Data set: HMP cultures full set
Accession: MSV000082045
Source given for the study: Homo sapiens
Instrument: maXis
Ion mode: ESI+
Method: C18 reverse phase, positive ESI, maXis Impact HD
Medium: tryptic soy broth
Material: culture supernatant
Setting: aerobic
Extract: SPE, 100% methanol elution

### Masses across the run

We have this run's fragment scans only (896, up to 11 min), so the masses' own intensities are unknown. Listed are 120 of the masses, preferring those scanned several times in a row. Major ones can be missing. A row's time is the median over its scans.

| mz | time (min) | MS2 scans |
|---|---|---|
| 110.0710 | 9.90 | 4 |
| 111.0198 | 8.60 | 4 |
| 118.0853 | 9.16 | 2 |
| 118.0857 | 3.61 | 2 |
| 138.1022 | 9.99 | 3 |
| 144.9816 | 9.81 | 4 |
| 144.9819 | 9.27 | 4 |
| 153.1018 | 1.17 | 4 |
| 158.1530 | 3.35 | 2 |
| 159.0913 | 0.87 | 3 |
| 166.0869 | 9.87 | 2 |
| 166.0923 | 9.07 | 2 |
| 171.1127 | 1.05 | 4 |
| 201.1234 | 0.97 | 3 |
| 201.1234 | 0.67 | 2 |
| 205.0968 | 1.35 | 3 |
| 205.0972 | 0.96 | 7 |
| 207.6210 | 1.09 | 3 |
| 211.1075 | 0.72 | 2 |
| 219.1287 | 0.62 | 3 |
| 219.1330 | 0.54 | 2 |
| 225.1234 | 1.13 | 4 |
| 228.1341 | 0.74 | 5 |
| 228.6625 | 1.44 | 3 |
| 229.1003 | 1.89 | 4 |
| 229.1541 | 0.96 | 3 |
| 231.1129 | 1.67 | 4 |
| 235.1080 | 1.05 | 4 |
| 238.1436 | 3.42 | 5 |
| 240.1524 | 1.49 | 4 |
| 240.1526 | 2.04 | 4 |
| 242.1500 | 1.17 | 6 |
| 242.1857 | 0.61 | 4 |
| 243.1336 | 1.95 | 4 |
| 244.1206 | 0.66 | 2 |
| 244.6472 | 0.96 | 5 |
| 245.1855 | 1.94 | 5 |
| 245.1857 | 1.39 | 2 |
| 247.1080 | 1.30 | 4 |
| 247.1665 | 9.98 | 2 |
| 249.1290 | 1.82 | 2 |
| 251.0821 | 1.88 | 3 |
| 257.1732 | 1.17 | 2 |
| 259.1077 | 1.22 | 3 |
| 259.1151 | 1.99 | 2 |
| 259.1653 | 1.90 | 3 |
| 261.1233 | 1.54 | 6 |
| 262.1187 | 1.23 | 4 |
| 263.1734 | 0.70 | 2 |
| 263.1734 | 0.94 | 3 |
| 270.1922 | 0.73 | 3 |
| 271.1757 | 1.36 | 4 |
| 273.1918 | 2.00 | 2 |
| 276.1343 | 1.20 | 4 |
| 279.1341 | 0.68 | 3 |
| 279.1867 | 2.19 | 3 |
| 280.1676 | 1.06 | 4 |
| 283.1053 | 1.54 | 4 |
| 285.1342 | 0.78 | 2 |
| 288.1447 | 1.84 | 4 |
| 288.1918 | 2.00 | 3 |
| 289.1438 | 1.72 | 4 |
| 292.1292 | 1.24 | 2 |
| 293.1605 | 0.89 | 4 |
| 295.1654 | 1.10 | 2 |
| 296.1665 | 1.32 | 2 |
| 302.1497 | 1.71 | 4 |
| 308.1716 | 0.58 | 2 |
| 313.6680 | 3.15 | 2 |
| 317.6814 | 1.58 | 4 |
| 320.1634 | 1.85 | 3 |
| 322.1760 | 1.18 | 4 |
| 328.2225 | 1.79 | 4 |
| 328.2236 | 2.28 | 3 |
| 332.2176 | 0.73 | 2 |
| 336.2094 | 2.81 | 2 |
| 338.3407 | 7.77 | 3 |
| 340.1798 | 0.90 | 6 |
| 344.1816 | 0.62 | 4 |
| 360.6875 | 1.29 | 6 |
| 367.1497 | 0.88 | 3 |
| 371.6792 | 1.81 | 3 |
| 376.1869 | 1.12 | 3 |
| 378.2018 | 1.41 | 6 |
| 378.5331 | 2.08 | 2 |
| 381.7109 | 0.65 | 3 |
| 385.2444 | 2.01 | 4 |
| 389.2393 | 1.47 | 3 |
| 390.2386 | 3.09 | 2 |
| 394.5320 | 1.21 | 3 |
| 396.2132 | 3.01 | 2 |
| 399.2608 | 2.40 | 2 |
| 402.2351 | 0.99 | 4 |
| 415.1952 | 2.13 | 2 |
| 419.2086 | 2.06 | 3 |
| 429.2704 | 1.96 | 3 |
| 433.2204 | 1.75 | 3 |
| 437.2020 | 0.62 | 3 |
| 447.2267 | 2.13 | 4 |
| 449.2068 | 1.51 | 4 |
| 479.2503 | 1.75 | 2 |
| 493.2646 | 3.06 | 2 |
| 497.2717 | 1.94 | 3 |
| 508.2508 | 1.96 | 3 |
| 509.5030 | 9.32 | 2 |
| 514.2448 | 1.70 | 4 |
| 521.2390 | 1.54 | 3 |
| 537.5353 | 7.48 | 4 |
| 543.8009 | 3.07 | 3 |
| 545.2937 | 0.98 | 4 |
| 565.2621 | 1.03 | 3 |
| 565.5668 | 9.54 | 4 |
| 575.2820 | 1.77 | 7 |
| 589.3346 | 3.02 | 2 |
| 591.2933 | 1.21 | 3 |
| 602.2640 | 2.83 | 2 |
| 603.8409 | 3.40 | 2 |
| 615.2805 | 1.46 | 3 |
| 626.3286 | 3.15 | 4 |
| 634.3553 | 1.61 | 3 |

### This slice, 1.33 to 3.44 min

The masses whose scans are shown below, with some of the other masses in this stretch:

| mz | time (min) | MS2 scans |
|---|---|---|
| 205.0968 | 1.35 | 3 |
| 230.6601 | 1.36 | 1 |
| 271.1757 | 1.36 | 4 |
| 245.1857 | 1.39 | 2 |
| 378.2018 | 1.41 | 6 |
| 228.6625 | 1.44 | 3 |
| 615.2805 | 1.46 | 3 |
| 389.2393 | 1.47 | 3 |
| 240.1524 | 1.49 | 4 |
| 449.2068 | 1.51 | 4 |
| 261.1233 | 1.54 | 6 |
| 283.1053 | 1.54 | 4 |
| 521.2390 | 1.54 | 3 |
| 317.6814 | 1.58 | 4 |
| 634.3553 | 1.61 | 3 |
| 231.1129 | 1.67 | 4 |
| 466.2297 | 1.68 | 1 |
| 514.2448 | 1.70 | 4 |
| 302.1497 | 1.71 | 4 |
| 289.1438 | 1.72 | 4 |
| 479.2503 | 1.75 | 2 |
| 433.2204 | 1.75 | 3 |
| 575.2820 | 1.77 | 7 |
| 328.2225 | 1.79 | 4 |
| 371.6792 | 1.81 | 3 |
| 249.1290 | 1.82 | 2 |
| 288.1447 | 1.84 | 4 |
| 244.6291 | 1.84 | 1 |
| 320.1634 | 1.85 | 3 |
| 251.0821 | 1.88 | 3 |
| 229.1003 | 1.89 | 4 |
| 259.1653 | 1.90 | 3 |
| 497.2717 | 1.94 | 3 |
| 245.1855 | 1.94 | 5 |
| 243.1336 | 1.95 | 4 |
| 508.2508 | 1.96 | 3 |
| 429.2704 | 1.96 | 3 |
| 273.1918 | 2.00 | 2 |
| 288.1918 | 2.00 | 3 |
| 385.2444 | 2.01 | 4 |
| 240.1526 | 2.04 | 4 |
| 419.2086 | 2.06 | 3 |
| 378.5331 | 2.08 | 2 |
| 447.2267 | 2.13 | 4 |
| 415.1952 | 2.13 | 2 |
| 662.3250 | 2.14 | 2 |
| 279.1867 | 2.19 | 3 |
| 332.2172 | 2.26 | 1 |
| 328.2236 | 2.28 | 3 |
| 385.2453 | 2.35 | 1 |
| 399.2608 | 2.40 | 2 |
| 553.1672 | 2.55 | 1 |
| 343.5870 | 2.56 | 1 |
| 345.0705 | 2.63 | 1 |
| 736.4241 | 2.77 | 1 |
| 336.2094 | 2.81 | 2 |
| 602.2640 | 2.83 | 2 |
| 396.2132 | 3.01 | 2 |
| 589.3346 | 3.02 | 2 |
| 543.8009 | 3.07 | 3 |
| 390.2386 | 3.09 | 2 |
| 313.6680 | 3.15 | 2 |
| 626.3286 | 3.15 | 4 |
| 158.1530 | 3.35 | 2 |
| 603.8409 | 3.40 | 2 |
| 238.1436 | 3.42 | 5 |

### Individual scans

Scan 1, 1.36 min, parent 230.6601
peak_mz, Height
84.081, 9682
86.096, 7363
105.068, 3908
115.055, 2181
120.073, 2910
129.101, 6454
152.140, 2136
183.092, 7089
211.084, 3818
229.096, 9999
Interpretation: Formula: undetermined. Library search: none.

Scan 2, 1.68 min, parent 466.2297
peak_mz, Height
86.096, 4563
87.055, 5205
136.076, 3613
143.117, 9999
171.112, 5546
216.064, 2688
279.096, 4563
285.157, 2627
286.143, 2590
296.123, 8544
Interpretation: Likely formula C21H31N5O7 ([M+H]+, ion C21H32N5O7+).
Chance of each structure for C21H31N5O7 [M+H]+: 17% CC(C)CC(NC(=O)CN)C(=O)NC(CC(N)=O)C(=O)NC(Cc1ccc(O)cc1)C(=O)O (in silico); 3% CCC(C)C(NC(=O)CN)C(=O)NC(CC(N)=O)C(=O)NC(Cc1ccc(O)cc1)C(=O)O (in silico); 80% other

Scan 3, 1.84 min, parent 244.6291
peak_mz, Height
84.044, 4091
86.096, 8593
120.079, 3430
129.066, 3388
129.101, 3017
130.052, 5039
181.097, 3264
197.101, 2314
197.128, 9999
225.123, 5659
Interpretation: Formula: undetermined. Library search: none.

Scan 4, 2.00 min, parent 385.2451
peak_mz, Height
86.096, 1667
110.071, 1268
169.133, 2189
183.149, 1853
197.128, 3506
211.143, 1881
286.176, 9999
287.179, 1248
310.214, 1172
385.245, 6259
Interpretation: Likely formula C18H32N4O5 ([M+H]+, ion C18H33N4O5+). Likely class: Polypeptides.
Chance of each structure for C18H32N4O5 [M+H]+: 15% CC(C)CC(NC(=O)C1CCCN1C(=O)C(N)C(C)C)C(=O)NCC(=O)O (in silico); 4% CCC(C)C(NC(=O)C1CCCN1C(=O)C(N)C(C)C)C(=O)NCC(=O)O (in silico); 81% other

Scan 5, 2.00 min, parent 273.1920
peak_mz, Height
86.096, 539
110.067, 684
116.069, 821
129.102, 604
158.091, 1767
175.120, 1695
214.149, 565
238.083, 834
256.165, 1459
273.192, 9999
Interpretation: Likely formula C12H24N4O3 ([M+H]+, ion C12H25N4O3+). Likely class: Carboxylic acids and derivatives.
Chance of each structure for C12H24N4O3 [M+H]+: 11% Arg-C6:0, CCCCCC(=O)NC(CCCNC(=N)N)C(=O)O (in silico); 4% CC(C)CCC(=O)NC(CCCNC(=N)N)C(=O)O (in silico); 85% other

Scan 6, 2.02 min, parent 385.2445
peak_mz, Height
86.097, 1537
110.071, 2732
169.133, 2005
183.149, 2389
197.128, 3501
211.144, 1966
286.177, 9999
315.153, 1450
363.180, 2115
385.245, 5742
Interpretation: Likely formula C18H32N4O5 ([M+H]+, ion C18H33N4O5+). Likely class: Polypeptides.
Chance of each structure for C18H32N4O5 [M+H]+: 15% CC(C)CC(NC(=O)C1CCCN1C(=O)C(N)C(C)C)C(=O)NCC(=O)O (in silico); 4% CCC(C)C(NC(=O)C1CCCN1C(=O)C(N)C(C)C)C(=O)NCC(=O)O (in silico); 81% other

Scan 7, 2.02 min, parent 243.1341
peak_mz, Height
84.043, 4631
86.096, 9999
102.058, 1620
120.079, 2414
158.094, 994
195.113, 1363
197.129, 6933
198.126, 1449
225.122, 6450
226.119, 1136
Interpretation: Likely formula C11H18N2O4 ([M+H]+, ion C11H19N2O4+).
Chance of each structure for C11H18N2O4 [M+H]+: 26% CC(C)CC1NC(=O)C(CCC(=O)O)NC1=O; 74% other

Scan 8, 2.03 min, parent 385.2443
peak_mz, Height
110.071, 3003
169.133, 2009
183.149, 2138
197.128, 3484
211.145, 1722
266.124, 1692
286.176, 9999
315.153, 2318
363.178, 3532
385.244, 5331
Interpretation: Likely formula C18H32N4O5 ([M+H]+, ion C18H33N4O5+). Likely class: Polypeptides.
Chance of each structure for C18H32N4O5 [M+H]+: 15% CC(C)CC(NC(=O)C1CCCN1C(=O)C(N)C(C)C)C(=O)NCC(=O)O (in silico); 4% CCC(C)C(NC(=O)C1CCCN1C(=O)C(N)C(C)C)C(=O)NCC(=O)O (in silico); 81% other

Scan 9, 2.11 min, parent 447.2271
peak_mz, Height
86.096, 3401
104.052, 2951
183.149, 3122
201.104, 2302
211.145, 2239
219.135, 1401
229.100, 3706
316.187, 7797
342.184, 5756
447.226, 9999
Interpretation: Likely formula C19H34N4O6S ([M+H]+, ion C19H35N4O6S+).
Chance of each structure for C19H34N4O6S [M+H]+: 8% CSCCC(N)C(=O)N1CCCC1C(=O)NC(CC(C)C)C(=O)NC(CO)C(=O)O (in silico); 7% CCC(C)C(NC(=O)C1CCCN1C(=O)C(N)CCSC)C(=O)NC(CO)C(=O)O (in silico); 85% other

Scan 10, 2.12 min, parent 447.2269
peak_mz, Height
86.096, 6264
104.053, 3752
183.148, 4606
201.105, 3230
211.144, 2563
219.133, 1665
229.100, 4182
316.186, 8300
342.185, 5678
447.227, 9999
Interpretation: Likely formula C19H34N4O6S ([M+H]+, ion C19H35N4O6S+).
Chance of each structure for C19H34N4O6S [M+H]+: 8% CSCCC(N)C(=O)N1CCCC1C(=O)NC(CC(C)C)C(=O)NC(CO)C(=O)O (in silico); 7% CCC(C)C(NC(=O)C1CCCN1C(=O)C(N)CCSC)C(=O)NC(CO)C(=O)O (in silico); 85% other

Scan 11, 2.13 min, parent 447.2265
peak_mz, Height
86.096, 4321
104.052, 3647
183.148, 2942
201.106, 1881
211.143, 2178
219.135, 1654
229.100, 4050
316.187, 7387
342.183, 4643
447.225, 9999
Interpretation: Likely formula C19H34N4O6S ([M+H]+, ion C19H35N4O6S+).
Chance of each structure for C19H34N4O6S [M+H]+: 8% CSCCC(N)C(=O)N1CCCC1C(=O)NC(CC(C)C)C(=O)NC(CO)C(=O)O (in silico); 7% CCC(C)C(NC(=O)C1CCCN1C(=O)C(N)CCSC)C(=O)NC(CO)C(=O)O (in silico); 85% other

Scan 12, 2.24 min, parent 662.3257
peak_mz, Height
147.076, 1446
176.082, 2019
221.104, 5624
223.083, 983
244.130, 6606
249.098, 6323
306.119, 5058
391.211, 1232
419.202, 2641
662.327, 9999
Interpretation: Likely formula C29H43N9O9 ([M+H]+, ion C29H44N9O9+). Likely class: Polypeptides.
Chance of each structure for C29H43N9O9 [M+H]+: 12% CC(C)CC(NC(=O)CNC(=O)C(Cc1cnc[nH]1)NC(=O)C1CCC(=O)N1)C(=O)N1CCCC1C(=O)NC(CCC(N)=O)C(=O)O (in silico); 9% CCC(C)C(NC(=O)CNC(=O)C(Cc1cnc[nH]1)NC(=O)C1CCC(=O)N1)C(=O)N1CCCC1C(=O)NC(CCC(N)=O)C(=O)O (in silico); 79% other

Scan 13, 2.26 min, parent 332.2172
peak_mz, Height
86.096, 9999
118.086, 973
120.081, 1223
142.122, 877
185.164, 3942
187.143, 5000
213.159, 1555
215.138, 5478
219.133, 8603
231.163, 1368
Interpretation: Likely formula C15H29N3O5 ([M+H]+, ion C15H30N3O5+).

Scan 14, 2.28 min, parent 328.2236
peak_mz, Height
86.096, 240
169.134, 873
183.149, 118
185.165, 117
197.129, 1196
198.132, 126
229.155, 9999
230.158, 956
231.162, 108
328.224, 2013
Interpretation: Likely formula C16H29N3O4 ([M+H]+, ion C16H30N3O4+). Likely class: Carboxylic acids and derivatives.
Chance of each structure for C16H29N3O4 [M+H]+: 50% Diprotin B, CC(C)CC(NC(=O)C1CCCN1C(=O)C(N)C(C)C)C(=O)O; 31% CCC(C)C(NC(=O)C1CCCN1C(=O)C(N)C(C)C)C(=O)O; 19% other

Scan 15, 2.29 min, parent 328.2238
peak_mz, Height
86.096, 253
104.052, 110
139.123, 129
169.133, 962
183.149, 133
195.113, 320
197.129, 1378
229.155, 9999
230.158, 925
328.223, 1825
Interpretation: Likely formula C16H29N3O4 ([M+H]+, ion C16H30N3O4+). Likely class: Carboxylic acids and derivatives.
Chance of each structure for C16H29N3O4 [M+H]+: 50% Diprotin B, CC(C)CC(NC(=O)C1CCCN1C(=O)C(N)C(C)C)C(=O)O; 31% CCC(C)C(NC(=O)C1CCCN1C(=O)C(N)C(C)C)C(=O)O; 19% other

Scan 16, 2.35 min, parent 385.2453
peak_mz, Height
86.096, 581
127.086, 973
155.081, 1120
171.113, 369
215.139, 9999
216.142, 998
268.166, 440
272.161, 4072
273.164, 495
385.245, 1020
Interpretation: Likely formula C18H32N4O5 ([M+H]+, ion C18H33N4O5+). Likely class: Polypeptides.
Chance of each structure for C18H32N4O5 [M+H]+: 11% CCC(C)C(N)C(=O)NCC(=O)N1CCCC1C(=O)NC(C(=O)O)C(C)C (in silico); 11% CC(C)CC(N)C(=O)NCC(=O)N1CCCC1C(=O)NC(C(=O)O)C(C)C (in silico); 78% other

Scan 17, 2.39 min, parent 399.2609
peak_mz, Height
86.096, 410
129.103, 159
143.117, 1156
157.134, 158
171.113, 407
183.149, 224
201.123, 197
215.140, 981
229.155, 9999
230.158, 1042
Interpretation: Likely formula C19H34N4O5 ([M+H]+, ion C19H35N4O5+). Likely class: Polypeptides.

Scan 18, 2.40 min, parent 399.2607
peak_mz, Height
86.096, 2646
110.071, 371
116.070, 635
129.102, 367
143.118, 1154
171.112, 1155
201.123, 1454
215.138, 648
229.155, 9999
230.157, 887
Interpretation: Likely formula C19H34N4O5 ([M+H]+, ion C19H35N4O5+). Likely class: Polypeptides. A better scan would help confirm this.

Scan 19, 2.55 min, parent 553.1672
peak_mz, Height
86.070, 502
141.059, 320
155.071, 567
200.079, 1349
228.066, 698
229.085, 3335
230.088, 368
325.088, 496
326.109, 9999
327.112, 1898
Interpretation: Small ions: 155.071 C8H11O3+, 86.070 C3H8N3+. Formula: undetermined. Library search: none.

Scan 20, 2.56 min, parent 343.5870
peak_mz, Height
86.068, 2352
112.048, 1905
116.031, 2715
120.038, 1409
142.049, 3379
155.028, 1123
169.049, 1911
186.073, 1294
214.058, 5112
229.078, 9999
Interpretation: Small ions: 142.049 C6H8NO3+. Formula: undetermined. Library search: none.

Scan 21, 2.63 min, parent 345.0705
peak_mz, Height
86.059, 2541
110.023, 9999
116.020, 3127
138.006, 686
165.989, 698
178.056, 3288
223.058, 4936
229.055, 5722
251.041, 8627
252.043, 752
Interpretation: Small ions: 110.023 C5H4NO2+, 86.059 C4H8NO+. Formula: undetermined. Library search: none.

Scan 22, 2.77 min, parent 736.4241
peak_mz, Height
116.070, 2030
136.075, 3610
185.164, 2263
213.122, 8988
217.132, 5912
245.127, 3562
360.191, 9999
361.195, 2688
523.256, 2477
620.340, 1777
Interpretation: Small ions: 116.070 C5H10NO2+. Formula: undetermined. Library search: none.

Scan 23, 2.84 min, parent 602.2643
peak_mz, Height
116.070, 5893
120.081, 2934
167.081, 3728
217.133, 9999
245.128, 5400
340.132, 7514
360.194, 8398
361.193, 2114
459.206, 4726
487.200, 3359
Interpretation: Likely formula C29H39N5O7S ([M+H]+, ion C29H40N5O7S+). Likely class: Polypeptides.
Chance of each structure for C29H39N5O7S [M+H]+: 21% CSCCC(NC(=O)C1CCC(=O)N1)C(=O)N1CCCC1C(=O)NC(Cc1ccccc1)C(=O)N1CCCC1C(=O)O (in silico); 79% other

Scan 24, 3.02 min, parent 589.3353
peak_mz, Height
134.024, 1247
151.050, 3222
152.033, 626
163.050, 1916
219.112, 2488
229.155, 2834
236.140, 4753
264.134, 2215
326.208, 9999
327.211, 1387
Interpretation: Likely formula C29H44N6O7 ([M+H]+, ion C29H45N6O7+).

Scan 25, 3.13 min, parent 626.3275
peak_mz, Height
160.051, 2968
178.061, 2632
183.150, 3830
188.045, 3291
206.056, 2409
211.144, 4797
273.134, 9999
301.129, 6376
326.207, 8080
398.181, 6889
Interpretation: Likely formula C31H43N7O7 ([M+H]+, ion C31H44N7O7+). Likely class: Carboxylic acids and derivatives.

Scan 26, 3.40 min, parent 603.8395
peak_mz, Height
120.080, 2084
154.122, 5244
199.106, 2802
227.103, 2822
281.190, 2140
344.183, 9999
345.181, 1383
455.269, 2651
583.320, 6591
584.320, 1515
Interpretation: Formula: undetermined. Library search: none.

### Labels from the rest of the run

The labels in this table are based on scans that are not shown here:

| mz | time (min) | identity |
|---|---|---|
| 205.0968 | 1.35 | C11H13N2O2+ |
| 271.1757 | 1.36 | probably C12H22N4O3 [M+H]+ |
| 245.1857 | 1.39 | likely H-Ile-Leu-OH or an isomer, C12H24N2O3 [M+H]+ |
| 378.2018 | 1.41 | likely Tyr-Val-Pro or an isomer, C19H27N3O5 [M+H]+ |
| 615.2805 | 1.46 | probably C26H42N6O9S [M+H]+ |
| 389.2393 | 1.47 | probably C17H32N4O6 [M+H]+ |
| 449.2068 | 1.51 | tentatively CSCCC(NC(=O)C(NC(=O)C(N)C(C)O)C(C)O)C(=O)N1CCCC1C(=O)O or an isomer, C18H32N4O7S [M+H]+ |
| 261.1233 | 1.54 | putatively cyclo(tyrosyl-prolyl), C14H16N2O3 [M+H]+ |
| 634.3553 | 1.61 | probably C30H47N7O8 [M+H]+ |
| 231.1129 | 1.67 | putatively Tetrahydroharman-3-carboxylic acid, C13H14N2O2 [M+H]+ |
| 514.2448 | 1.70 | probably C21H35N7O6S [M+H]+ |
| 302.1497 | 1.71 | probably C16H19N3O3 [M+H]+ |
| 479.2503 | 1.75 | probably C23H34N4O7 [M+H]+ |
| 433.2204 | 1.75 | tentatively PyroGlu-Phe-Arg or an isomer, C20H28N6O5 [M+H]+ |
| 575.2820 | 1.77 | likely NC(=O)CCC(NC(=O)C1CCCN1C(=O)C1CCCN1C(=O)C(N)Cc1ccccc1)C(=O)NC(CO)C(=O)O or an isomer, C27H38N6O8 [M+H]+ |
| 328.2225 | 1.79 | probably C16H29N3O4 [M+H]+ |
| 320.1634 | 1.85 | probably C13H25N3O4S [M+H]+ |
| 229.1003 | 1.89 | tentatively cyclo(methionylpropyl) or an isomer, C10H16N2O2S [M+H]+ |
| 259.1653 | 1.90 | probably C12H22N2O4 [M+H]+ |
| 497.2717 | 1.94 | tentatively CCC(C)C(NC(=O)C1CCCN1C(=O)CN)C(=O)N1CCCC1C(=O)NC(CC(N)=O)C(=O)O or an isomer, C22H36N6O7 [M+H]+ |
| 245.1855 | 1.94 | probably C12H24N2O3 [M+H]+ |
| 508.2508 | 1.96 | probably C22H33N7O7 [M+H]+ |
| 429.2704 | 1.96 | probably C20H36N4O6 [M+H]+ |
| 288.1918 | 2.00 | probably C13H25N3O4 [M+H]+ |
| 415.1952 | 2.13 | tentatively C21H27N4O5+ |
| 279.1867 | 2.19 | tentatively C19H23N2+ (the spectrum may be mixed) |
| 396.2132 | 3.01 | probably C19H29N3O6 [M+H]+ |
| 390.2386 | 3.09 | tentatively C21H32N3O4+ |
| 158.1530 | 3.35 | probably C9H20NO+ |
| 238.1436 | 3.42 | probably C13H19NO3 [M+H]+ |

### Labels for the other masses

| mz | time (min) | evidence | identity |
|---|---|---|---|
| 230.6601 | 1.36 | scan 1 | unknown |
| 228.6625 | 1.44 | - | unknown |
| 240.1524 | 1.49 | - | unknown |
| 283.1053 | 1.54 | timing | probably [M+Na]+ of the molecule that gives 261.1233 (putatively cyclo(tyrosyl-prolyl)) |
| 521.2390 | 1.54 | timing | probably [2M+H]+ of the molecule that gives 261.1233 (putatively cyclo(tyrosyl-prolyl)) |
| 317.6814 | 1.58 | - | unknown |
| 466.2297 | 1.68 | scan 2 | probably C21H31N5O7 [M+H]+ |
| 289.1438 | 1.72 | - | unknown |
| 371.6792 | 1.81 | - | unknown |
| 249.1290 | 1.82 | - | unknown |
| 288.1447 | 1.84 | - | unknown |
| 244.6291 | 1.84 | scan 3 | unknown |
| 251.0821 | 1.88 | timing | probably [M+Na]+ of the molecule that gives 229.1003 (tentatively cyclo(methionylpropyl) or an isomer) |
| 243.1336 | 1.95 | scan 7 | probably C11H18N2O4 [M+H]+ |
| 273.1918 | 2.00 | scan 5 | probably C12H24N4O3 [M+H]+ |
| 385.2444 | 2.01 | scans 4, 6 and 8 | probably C18H32N4O5 [M+H]+ |
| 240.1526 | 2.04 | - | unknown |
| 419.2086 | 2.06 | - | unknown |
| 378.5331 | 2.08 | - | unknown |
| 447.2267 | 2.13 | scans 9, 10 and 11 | probably C19H34N4O6S [M+H]+ |
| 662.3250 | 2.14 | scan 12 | probably C29H43N9O9 [M+H]+ |
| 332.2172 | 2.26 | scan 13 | probably C15H29N3O5 [M+H]+ |
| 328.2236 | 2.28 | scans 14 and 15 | probably C16H29N3O4 [M+H]+ |
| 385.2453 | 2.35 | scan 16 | probably C18H32N4O5 [M+H]+ |
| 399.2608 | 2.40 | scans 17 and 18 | probably C19H34N4O5 [M+H]+ |
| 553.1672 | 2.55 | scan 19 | unknown |
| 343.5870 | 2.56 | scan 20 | unknown |
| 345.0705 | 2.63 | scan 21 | unknown |
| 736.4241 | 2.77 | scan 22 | unknown |
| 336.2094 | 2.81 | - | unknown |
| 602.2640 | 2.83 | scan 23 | probably C29H39N5O7S [M+H]+ |
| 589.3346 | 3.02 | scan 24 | probably C29H44N6O7 [M+H]+ |
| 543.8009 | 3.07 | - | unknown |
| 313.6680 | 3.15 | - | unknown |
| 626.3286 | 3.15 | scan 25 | probably C31H43N7O7 [M+H]+ |
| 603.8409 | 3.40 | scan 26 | unknown |

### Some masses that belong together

- At 1.54 min, 3 masses probably come from one molecule, putatively cyclo(tyrosyl-prolyl) (C14H16N2O3): 261.1233 [M+H]+, 283.1053 [M+Na]+ and 521.2390 [2M+H]+.
- At 1.89 min, 2 masses probably come from one molecule, tentatively cyclo(methionylpropyl) or an isomer (C10H16N2O2S): 229.1003 [M+H]+ and 251.0821 [M+Na]+.